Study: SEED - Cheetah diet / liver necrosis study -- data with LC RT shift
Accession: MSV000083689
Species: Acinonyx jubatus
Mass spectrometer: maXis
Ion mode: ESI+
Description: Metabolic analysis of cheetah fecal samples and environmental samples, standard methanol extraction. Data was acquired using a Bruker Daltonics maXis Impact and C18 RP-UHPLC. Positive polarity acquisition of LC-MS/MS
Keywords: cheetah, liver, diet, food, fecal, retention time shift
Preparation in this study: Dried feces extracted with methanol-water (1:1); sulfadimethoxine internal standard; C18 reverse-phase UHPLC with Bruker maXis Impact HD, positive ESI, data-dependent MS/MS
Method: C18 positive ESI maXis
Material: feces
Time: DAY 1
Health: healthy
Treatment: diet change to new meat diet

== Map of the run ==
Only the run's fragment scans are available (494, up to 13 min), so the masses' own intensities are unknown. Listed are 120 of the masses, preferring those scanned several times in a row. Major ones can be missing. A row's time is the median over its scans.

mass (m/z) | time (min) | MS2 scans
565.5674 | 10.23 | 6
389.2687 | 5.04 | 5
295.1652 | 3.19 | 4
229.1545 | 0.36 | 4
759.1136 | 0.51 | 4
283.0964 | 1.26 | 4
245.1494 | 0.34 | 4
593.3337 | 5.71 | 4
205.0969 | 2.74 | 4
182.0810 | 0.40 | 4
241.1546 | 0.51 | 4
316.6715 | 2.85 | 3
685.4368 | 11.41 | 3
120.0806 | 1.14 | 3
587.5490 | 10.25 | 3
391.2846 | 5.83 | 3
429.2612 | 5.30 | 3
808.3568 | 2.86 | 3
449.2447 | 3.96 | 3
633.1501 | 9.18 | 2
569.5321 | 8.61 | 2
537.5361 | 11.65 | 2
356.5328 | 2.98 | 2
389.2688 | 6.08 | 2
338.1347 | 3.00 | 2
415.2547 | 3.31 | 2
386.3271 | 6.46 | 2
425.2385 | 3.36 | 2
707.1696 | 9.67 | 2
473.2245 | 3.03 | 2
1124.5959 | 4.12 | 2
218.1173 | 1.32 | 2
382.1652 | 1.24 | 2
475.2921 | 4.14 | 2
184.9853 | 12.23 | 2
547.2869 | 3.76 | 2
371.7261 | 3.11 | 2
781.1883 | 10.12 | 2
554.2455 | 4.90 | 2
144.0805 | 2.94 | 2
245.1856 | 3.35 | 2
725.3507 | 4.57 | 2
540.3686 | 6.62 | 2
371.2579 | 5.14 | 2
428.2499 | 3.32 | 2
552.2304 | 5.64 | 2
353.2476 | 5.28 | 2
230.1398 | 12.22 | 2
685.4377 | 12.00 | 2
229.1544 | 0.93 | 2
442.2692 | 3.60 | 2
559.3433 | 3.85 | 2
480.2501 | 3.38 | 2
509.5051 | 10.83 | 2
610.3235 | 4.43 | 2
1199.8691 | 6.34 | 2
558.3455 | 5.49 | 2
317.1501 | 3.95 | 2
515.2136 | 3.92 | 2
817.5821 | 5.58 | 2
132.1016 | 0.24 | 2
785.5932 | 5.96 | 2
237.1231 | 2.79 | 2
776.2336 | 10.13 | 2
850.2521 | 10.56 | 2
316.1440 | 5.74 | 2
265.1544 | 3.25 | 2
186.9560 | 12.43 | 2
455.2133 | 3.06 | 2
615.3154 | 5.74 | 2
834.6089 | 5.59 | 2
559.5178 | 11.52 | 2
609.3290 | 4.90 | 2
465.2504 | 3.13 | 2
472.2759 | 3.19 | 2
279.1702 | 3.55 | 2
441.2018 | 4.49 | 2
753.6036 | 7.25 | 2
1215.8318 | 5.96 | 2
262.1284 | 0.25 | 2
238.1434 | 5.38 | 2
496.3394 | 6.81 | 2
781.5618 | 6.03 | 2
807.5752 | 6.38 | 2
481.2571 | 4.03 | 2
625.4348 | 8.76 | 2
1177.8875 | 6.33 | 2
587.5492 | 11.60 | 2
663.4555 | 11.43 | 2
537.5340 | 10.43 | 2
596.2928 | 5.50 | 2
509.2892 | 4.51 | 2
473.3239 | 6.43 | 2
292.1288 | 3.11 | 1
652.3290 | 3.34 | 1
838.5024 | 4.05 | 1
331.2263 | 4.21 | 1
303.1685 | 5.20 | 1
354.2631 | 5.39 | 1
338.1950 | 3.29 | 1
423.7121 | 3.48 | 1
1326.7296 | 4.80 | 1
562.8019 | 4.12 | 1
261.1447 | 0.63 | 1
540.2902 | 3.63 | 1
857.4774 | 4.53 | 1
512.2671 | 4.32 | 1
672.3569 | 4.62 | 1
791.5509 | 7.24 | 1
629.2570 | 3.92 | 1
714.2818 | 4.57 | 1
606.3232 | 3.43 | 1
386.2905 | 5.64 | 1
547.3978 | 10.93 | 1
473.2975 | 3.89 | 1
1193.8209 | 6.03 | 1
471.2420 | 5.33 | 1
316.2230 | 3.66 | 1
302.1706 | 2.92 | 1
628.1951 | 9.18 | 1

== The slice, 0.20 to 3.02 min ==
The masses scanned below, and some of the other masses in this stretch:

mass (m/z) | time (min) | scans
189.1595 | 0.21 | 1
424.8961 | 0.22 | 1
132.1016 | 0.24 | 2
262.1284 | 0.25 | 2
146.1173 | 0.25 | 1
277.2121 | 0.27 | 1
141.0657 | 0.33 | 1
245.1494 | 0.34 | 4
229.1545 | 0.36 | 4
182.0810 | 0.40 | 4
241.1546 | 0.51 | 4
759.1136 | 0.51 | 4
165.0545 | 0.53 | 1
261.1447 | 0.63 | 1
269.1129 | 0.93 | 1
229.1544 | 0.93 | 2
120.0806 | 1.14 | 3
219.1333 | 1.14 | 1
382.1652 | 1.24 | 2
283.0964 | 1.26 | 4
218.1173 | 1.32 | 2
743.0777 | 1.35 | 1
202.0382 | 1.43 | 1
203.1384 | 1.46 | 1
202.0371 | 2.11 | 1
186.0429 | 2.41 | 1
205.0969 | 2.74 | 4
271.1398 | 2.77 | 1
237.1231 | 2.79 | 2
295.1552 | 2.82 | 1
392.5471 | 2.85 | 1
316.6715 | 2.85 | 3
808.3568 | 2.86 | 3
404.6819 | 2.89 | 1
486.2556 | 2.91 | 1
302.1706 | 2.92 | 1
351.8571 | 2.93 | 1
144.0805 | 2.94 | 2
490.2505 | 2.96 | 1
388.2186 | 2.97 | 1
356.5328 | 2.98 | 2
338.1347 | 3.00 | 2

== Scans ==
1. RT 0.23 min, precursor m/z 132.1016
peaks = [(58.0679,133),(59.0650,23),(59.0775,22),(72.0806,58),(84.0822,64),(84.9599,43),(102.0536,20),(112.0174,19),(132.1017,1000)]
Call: Composition C6H14NO2+; not identified further. This scan alone may not settle the call.

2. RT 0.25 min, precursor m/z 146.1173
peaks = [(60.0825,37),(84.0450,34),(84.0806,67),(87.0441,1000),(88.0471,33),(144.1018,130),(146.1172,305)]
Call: [M]+ of C7H16NO2; best candidate, uncertain: Acetylcholine, CC(=O)OCC[N+](C)(C)C.
Annotated peaks: 146.1172 C7H16NO2+ precursor; 87.0441 C4H7O2+ (loss of C3H9N); 84.0806 C5H10N+ (loss of C2H6O2)
Ranked candidates for C7H16NO2 [M]+: Acetylcholine, CC(=O)OCC[N+](C)(C)C, p=0.57; Deoxycarnitine, C[N+](C)(C)CCCC(=O)O, p=0.09; none of these, p=0.34

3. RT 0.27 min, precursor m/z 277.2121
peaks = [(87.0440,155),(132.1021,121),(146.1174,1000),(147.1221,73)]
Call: Ranked ion formulas (unconfirmed): C13H29N2O4+, score 0.70. Assuming C13H29N2O4+: peaks explained: 146.1174 C7H16NO2+, 132.1021 C6H14NO2+, 87.0440 C4H7O2+. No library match.

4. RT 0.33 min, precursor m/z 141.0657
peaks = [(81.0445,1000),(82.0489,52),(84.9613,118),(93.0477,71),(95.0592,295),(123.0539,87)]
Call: Likely formula C6H8N2O2 ([M+H]+, ion C6H9N2O2+). This scan alone may not settle the call.
Annotated peaks: 81.0445 C4H5N2+ (loss of C2H4O2)
Ranked candidates for C6H8N2O2 [M+H]+: imidazole propionate, O=C(O)CCc1c[nH]cn1, p=0.32; 1-hydroxy-3-(1H-imidazol-4-yl)propan-2-one, O=C(CO)Cc1c[nH]cn1, p=0.03; none of these, p=0.65

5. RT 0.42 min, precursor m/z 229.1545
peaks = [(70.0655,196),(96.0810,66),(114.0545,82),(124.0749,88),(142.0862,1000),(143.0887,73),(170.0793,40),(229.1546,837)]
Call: [M]+ of C11H21N2O3; best candidate, uncertain: Tmap, CC(C(=O)N1CCCC1C(=O)[O-])[N+](C)(C)C.
Annotated peaks: 229.1546 C11H21N2O3+ precursor; 142.0862 C7H12NO2+ (loss of C4H9NO); 124.0749 C7H10NO+; 114.0545 C5H8NO2+; 96.0810 C6H10N+; 70.0655 C4H8N+
Ranked candidates: Tmap, CC(C(=O)N1CCCC1C(=O)[O-])[N+](C)(C)C as [M]+, p=0.68; C[N+](C)(C)CCC(=O)N1CCCC1C(=O)O as [M]+ (in silico), p=0.03; none of these, p=0.29

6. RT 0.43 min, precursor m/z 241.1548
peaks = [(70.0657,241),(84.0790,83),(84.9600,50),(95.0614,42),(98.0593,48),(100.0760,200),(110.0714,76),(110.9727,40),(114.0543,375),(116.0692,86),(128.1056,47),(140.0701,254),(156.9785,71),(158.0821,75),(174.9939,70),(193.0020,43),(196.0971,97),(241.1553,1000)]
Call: Best ion formula, uncertain: C12H21N2O3+. This scan alone may not settle the call.
Annotated peaks: 241.1553 C12H21N2O3+ precursor; 196.0971 C10H14NO3+ (loss of C2H7N); 140.0701 C7H10NO2+; 114.0543 C5H8NO2+; 100.0760 C5H10NO+; 98.0593 C5H8NO+; 70.0657 C4H8N+

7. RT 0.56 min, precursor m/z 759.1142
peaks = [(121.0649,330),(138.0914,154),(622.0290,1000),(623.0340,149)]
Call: Fragments with one fitting formula: 138.0914 C8H12NO+, 121.0649 C8H9O+. Formula: undetermined. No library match.

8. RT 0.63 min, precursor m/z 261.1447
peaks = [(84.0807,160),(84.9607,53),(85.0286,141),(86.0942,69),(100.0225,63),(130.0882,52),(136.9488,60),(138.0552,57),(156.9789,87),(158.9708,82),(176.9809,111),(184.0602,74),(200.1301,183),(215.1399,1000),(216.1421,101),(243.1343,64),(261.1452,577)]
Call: Composition C11H21N2O5+; not identified further. This scan alone may not settle the call.

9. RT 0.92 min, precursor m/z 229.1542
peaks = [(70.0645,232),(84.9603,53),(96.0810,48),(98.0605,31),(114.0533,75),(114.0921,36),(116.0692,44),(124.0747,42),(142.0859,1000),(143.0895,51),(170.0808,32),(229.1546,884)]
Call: [M]+ of C11H21N2O3; best candidate, uncertain: Tmap, CC(C(=O)N1CCCC1C(=O)[O-])[N+](C)(C)C.
Annotated peaks: 229.1546 C11H21N2O3+ precursor; 142.0859 C7H12NO2+ (loss of C4H9NO); 124.0747 C7H10NO+; 96.0810 C6H10N+; 70.0645 C4H8N+
Ranked candidates: Tmap, CC(C(=O)N1CCCC1C(=O)[O-])[N+](C)(C)C as [M]+, p=0.67; C[N+](C)(C)CCC(=O)N1CCCC1C(=O)O as [M]+ (in silico), p=0.03; none of these, p=0.30

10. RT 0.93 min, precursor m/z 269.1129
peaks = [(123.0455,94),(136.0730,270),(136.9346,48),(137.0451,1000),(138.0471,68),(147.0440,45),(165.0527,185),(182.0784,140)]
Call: [M+H]+ of C12H16N2O5; a weak lead is Ser-Tyr, NC(CO)C(=O)NC(Cc1ccc(O)cc1)C(=O)O or something close to it. Class: Carboxylic acids and derivatives. This scan alone may not settle the call.
Annotated peaks: 147.0440 C9H7O2+; 137.0451 C4H9O5+

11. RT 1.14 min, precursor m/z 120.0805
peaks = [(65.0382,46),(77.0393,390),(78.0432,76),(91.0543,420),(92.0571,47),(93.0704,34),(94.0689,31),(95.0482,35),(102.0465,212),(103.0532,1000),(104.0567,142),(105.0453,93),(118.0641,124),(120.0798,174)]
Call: Composition C8H10N+; not identified further. This scan alone may not settle the call.
Annotated peaks: 120.0798 C8H10N+ precursor; 103.0532 C8H7+ (loss of NH3); 102.0465 C8H6+•; 91.0543 C7H7+ (loss of CH3N); 77.0393 C6H5+ (loss of C2H5N); 65.0382 C5H5+ (loss of C3H5N)

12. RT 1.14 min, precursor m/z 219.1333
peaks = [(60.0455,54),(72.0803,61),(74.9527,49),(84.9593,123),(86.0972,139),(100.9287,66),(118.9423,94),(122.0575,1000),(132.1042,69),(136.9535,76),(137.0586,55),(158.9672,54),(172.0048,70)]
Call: Best ion formula, uncertain: C9H19N2O4+. This scan alone may not settle the call.
Annotated peaks: 137.0586 C8H9O2+; 86.0972 C5H12N+; 72.0803 C4H10N+

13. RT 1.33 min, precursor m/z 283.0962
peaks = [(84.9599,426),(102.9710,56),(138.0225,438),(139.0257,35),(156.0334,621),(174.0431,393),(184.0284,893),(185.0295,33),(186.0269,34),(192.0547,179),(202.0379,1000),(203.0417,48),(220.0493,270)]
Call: Likely calcium adduct ion: CaC11H19N2O4+.

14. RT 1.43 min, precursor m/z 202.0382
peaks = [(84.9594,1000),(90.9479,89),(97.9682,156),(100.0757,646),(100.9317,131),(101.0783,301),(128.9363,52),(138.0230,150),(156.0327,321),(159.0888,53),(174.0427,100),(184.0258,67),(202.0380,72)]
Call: Losses from the precursor: CH2O2 to 156.0327, CH2O2 + H2O to 138.0230. Formula: undetermined. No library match.

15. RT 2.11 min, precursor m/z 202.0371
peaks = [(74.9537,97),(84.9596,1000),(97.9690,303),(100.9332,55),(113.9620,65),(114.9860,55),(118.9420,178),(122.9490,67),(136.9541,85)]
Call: Reads as inorganic or metal-containing ion.

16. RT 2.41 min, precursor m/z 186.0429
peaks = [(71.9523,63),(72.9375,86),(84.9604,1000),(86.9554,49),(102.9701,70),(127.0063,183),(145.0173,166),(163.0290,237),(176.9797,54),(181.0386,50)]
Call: Likely calcium adduct ion: CaC6H12NO3+.

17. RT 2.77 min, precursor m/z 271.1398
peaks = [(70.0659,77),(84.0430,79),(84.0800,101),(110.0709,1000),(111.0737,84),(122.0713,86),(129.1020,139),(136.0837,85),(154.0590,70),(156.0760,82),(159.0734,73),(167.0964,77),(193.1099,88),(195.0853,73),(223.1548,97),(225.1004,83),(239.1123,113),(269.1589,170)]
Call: Likely formula C11H18N4O4 ([M+H]+, ion C11H19N4O4+). Class: Carboxylic acids and derivatives.
Annotated peaks: 156.0760 C6H10N3O2+; 129.1020 C6H13N2O+; 122.0713 C6H8N3+; 110.0709 C5H8N3+; 84.0800 C5H10N+; 70.0659 C4H8N+

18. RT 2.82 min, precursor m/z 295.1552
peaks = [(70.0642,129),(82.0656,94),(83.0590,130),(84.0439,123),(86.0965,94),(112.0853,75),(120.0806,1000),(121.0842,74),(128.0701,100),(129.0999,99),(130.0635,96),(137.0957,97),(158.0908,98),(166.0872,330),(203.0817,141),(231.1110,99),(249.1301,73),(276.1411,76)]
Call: Best ion formula, uncertain: C17H19N4O+.
Annotated peaks: 137.0957 C9H13O+; 120.0806 C8H10N+; 86.0965 C5H12N+; 84.0439 C4H6NO+; 82.0656 C5H8N+; 70.0642 C4H8N+

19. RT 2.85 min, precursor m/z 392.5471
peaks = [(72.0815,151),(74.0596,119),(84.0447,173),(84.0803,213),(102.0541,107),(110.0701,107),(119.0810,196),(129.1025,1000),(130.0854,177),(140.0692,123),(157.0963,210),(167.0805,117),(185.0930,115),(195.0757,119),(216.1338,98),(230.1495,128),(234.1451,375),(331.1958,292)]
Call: Fragments with one fitting formula: 129.1025 C6H13N2O+, 119.0810 C4H11N2O2+, 84.0803 C5H10N+, 84.0447 C4H6NO+, 74.0596 C3H8NO+. Often a marker: 84.0803 (lysine or pipecolate immonium), 84.0447 (glutamate or glutamine fragment); isomers are possible. Formula: undetermined. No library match.

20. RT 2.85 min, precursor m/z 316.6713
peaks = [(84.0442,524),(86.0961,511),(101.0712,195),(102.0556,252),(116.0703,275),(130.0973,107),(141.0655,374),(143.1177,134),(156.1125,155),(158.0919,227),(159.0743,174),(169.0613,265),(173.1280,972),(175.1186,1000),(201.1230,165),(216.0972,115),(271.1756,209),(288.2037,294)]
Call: Fragments with one fitting formula: 116.0703 C5H10NO2+, 101.0712 C4H9N2O+, 86.0961 C5H12N+, 84.0442 C4H6NO+. Often a marker: 86.0961 (leucine or isoleucine immonium), 84.0442 (glutamate or glutamine fragment); isomers are possible. Formula: undetermined. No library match.

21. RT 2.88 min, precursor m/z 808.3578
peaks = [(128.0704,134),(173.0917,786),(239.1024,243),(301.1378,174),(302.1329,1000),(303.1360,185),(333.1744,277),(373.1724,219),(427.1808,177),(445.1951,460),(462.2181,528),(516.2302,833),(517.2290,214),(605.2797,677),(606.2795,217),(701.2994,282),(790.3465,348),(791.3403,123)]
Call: [M+H]+ of C32H53N7O17; a weak lead is CC(=O)NC1C(O)OC(CO)C(O)C1OC(C)C(=O)NC(C)C(=O)NC(CCC(=O)NC(CCCC(N)C(=O)O)C(=O)NC(C)C(=O)NC(C)C(=O)O)C(=O)O or something close to it. Class: Polypeptides.
Annotated peaks: 790.3465 C32H52N7O16+ (loss of H2O); 701.2994 C29H45N6O14+; 517.2290 C24H37O12+; 516.2302 C21H34N5O10+; 333.1744 C11H23N7O5+•; 302.1329 C10H18N6O5+•; 239.1024 C11H15N2O4+; 173.0917 C7H13N2O3+; 128.0704 C6H10NO2+

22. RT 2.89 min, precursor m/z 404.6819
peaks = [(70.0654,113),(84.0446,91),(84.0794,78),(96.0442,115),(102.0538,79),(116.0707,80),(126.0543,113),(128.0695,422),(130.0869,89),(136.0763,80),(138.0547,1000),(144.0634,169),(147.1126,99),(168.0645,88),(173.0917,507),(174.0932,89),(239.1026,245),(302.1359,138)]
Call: Fragments with one fitting formula: 173.0917 C7H13N2O3+, 147.1126 C6H15N2O2+, 138.0547 C7H8NO2+, 116.0707 C5H10NO2+, 96.0442 C5H6NO+, 84.0446 C4H6NO+, 70.0654 C4H8N+. Formula: undetermined. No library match.

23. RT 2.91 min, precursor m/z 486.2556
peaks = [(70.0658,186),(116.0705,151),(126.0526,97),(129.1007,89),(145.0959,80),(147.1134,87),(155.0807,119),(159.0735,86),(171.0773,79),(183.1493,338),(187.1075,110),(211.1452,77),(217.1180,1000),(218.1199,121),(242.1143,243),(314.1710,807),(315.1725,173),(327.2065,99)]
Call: Fragments with one fitting formula: 116.0705 C5H10NO2+. Formula: undetermined. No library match.

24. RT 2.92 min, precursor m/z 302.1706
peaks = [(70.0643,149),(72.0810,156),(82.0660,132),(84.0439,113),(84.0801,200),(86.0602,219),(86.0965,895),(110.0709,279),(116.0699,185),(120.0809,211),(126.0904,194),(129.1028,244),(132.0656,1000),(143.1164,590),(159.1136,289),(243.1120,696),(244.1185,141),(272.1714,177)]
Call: Likely formula C13H23N3O5 ([M+H]+, ion C13H24N3O5+). Class: Carboxylic acids and derivatives.
Annotated peaks: 244.1185 C11H18NO5+ (loss of C2H6N2); 159.1136 C7H15N2O2+; 132.0656 C5H10NO3+; 129.1028 C6H13N2O+; 126.0904 C7H12NO+; 120.0809 C8H10N+; 116.0699 C5H10NO2+; 110.0709 C5H8N3+; 86.0965 C5H12N+; 86.0602 C4H8NO+; 84.0801 C5H10N+; 84.0439 C4H6NO+; 82.0660 C5H8N+; 72.0810 C4H10N+; 70.0643 C4H8N+
Ranked candidates for C13H23N3O5 [M+H]+: CC(C)CC(NC(=O)CN)C(=O)N1CC(O)CC1C(=O)O, p=0.09; CCC(C)C(NC(=O)CN)C(=O)N1CC(O)CC1C(=O)O (in silico), p=0.04; none of these, p=0.87

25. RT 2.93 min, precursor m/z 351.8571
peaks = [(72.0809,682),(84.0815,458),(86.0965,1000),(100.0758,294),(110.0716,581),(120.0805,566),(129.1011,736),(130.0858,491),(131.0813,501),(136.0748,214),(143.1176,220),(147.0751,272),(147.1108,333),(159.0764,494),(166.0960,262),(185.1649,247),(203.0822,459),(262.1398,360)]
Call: Fragments with one fitting formula: 143.1176 C7H15N2O+, 131.0813 C5H11N2O2+, 130.0858 C6H12NO2+, 120.0805 C8H10N+, 100.0758 C5H10NO+, 86.0965 C5H12N+, 72.0809 C4H10N+. Often a marker: 120.0805 (phenylalanine immonium), 86.0965 (leucine or isoleucine immonium); isomers are possible. Formula: undetermined. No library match.

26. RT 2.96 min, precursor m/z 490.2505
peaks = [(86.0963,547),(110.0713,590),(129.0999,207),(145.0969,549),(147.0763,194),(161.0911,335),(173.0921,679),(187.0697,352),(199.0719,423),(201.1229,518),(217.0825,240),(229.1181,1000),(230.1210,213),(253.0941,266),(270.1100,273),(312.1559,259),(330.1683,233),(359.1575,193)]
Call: Likely formula C20H35N5O9 ([M+H]+, ion C20H36N5O9+).
Annotated peaks: 312.1559 C14H22N3O5+; 270.1100 C13H18O6+•; 253.0941 C12H15NO5+•; 229.1181 C10H17N2O4+; 217.0825 C8H13N2O5+; 201.1229 C9H17N2O3+; 199.0719 C8H11N2O4+; 187.0697 C5H9N5O3+•; 173.0921 C7H13N2O3+; 161.0911 C6H13N2O3+; 147.0763 C5H11N2O3+; 145.0969 C6H13N2O2+; 110.0713 C5H8N3+; 86.0963 C5H12N+

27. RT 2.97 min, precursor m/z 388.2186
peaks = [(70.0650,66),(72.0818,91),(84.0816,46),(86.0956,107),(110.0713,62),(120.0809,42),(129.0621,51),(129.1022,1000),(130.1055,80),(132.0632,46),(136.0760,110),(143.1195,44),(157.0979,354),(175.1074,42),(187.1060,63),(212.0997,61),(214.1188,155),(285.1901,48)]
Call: Likely formula C16H29N5O6 ([M+H]+, ion C16H30N5O6+).
Annotated peaks: 214.1188 C9H16N3O3+; 175.1074 C7H15N2O3+; 157.0979 C7H13N2O2+; 136.0760 C8H10NO+; 129.1022 C6H13N2O+; 120.0809 C8H10N+; 110.0713 C5H8N3+; 86.0956 C5H12N+; 84.0816 C5H10N+; 70.0650 C4H8N+

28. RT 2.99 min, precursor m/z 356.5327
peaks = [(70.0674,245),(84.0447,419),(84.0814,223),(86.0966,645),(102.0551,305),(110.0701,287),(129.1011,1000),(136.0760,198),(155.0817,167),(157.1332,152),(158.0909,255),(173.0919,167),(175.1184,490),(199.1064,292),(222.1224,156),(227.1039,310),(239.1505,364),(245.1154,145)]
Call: Fragments with one fitting formula: 155.0817 C7H11N2O2+, 136.0760 C8H10NO+, 102.0551 C4H8NO2+, 86.0966 C5H12N+, 84.0447 C4H6NO+. Often a marker: 136.0760 (tyrosine immonium), 86.0966 (leucine or isoleucine immonium), 84.0447 (glutamate or glutamine fragment); isomers are possible. Formula: undetermined. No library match.

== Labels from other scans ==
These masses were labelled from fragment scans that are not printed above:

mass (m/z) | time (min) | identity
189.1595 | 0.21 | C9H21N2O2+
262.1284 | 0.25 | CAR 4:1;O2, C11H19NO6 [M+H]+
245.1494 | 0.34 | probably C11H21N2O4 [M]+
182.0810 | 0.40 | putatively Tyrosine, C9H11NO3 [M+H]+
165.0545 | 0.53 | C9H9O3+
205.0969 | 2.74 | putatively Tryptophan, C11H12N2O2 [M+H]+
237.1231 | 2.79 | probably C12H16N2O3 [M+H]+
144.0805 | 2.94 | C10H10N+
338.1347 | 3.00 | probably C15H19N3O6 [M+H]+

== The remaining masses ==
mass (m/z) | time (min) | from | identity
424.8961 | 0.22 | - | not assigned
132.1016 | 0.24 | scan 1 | probably C6H14NO2+
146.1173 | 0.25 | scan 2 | tentatively Acetylcholine, C7H16NO2 [M]+
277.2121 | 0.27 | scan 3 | not assigned
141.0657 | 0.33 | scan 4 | probably C6H8N2O2 [M+H]+
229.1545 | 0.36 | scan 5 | tentatively Tmap, C11H21N2O3 [M]+
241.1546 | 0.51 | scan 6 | tentatively C12H21N2O3+
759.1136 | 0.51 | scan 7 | not assigned
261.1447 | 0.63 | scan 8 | probably C11H21N2O5+
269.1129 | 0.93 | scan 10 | tentatively Ser-Tyr or an isomer, C12H16N2O5 [M+H]+
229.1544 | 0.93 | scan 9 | tentatively Tmap, C11H21N2O3 [M]+
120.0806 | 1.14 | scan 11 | probably C8H10N+
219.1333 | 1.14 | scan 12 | tentatively C9H19N2O4+
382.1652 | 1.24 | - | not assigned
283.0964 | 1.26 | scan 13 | probably a calcium adduct ion
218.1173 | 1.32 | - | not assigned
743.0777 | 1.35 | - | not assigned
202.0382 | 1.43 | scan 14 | not assigned
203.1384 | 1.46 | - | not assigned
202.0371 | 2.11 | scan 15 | probably an inorganic or metal-containing ion
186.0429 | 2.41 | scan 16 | probably a calcium adduct ion
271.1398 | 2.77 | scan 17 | probably C11H18N4O4 [M+H]+
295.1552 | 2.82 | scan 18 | tentatively C17H19N4O+
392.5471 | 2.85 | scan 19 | not assigned
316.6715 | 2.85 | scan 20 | not assigned
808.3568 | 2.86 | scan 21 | tentatively CC(=O)NC1C(O)OC(CO)C(O)C1OC(C)C(=O)NC(C)C(=O)NC(CCC(=O)NC(CCCC(N)C(=O)O)C(=O)NC(C)C(=O)NC(C)C(=O)O)C(=O)O or an isomer, C32H53N7O17 [M+H]+
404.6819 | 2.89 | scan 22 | not assigned
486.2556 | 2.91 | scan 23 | not assigned
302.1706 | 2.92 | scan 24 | probably C13H23N3O5 [M+H]+
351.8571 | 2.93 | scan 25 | not assigned
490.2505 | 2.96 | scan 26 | probably C20H35N5O9 [M+H]+
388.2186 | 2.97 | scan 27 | probably C16H29N5O6 [M+H]+
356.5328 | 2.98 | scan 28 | not assigned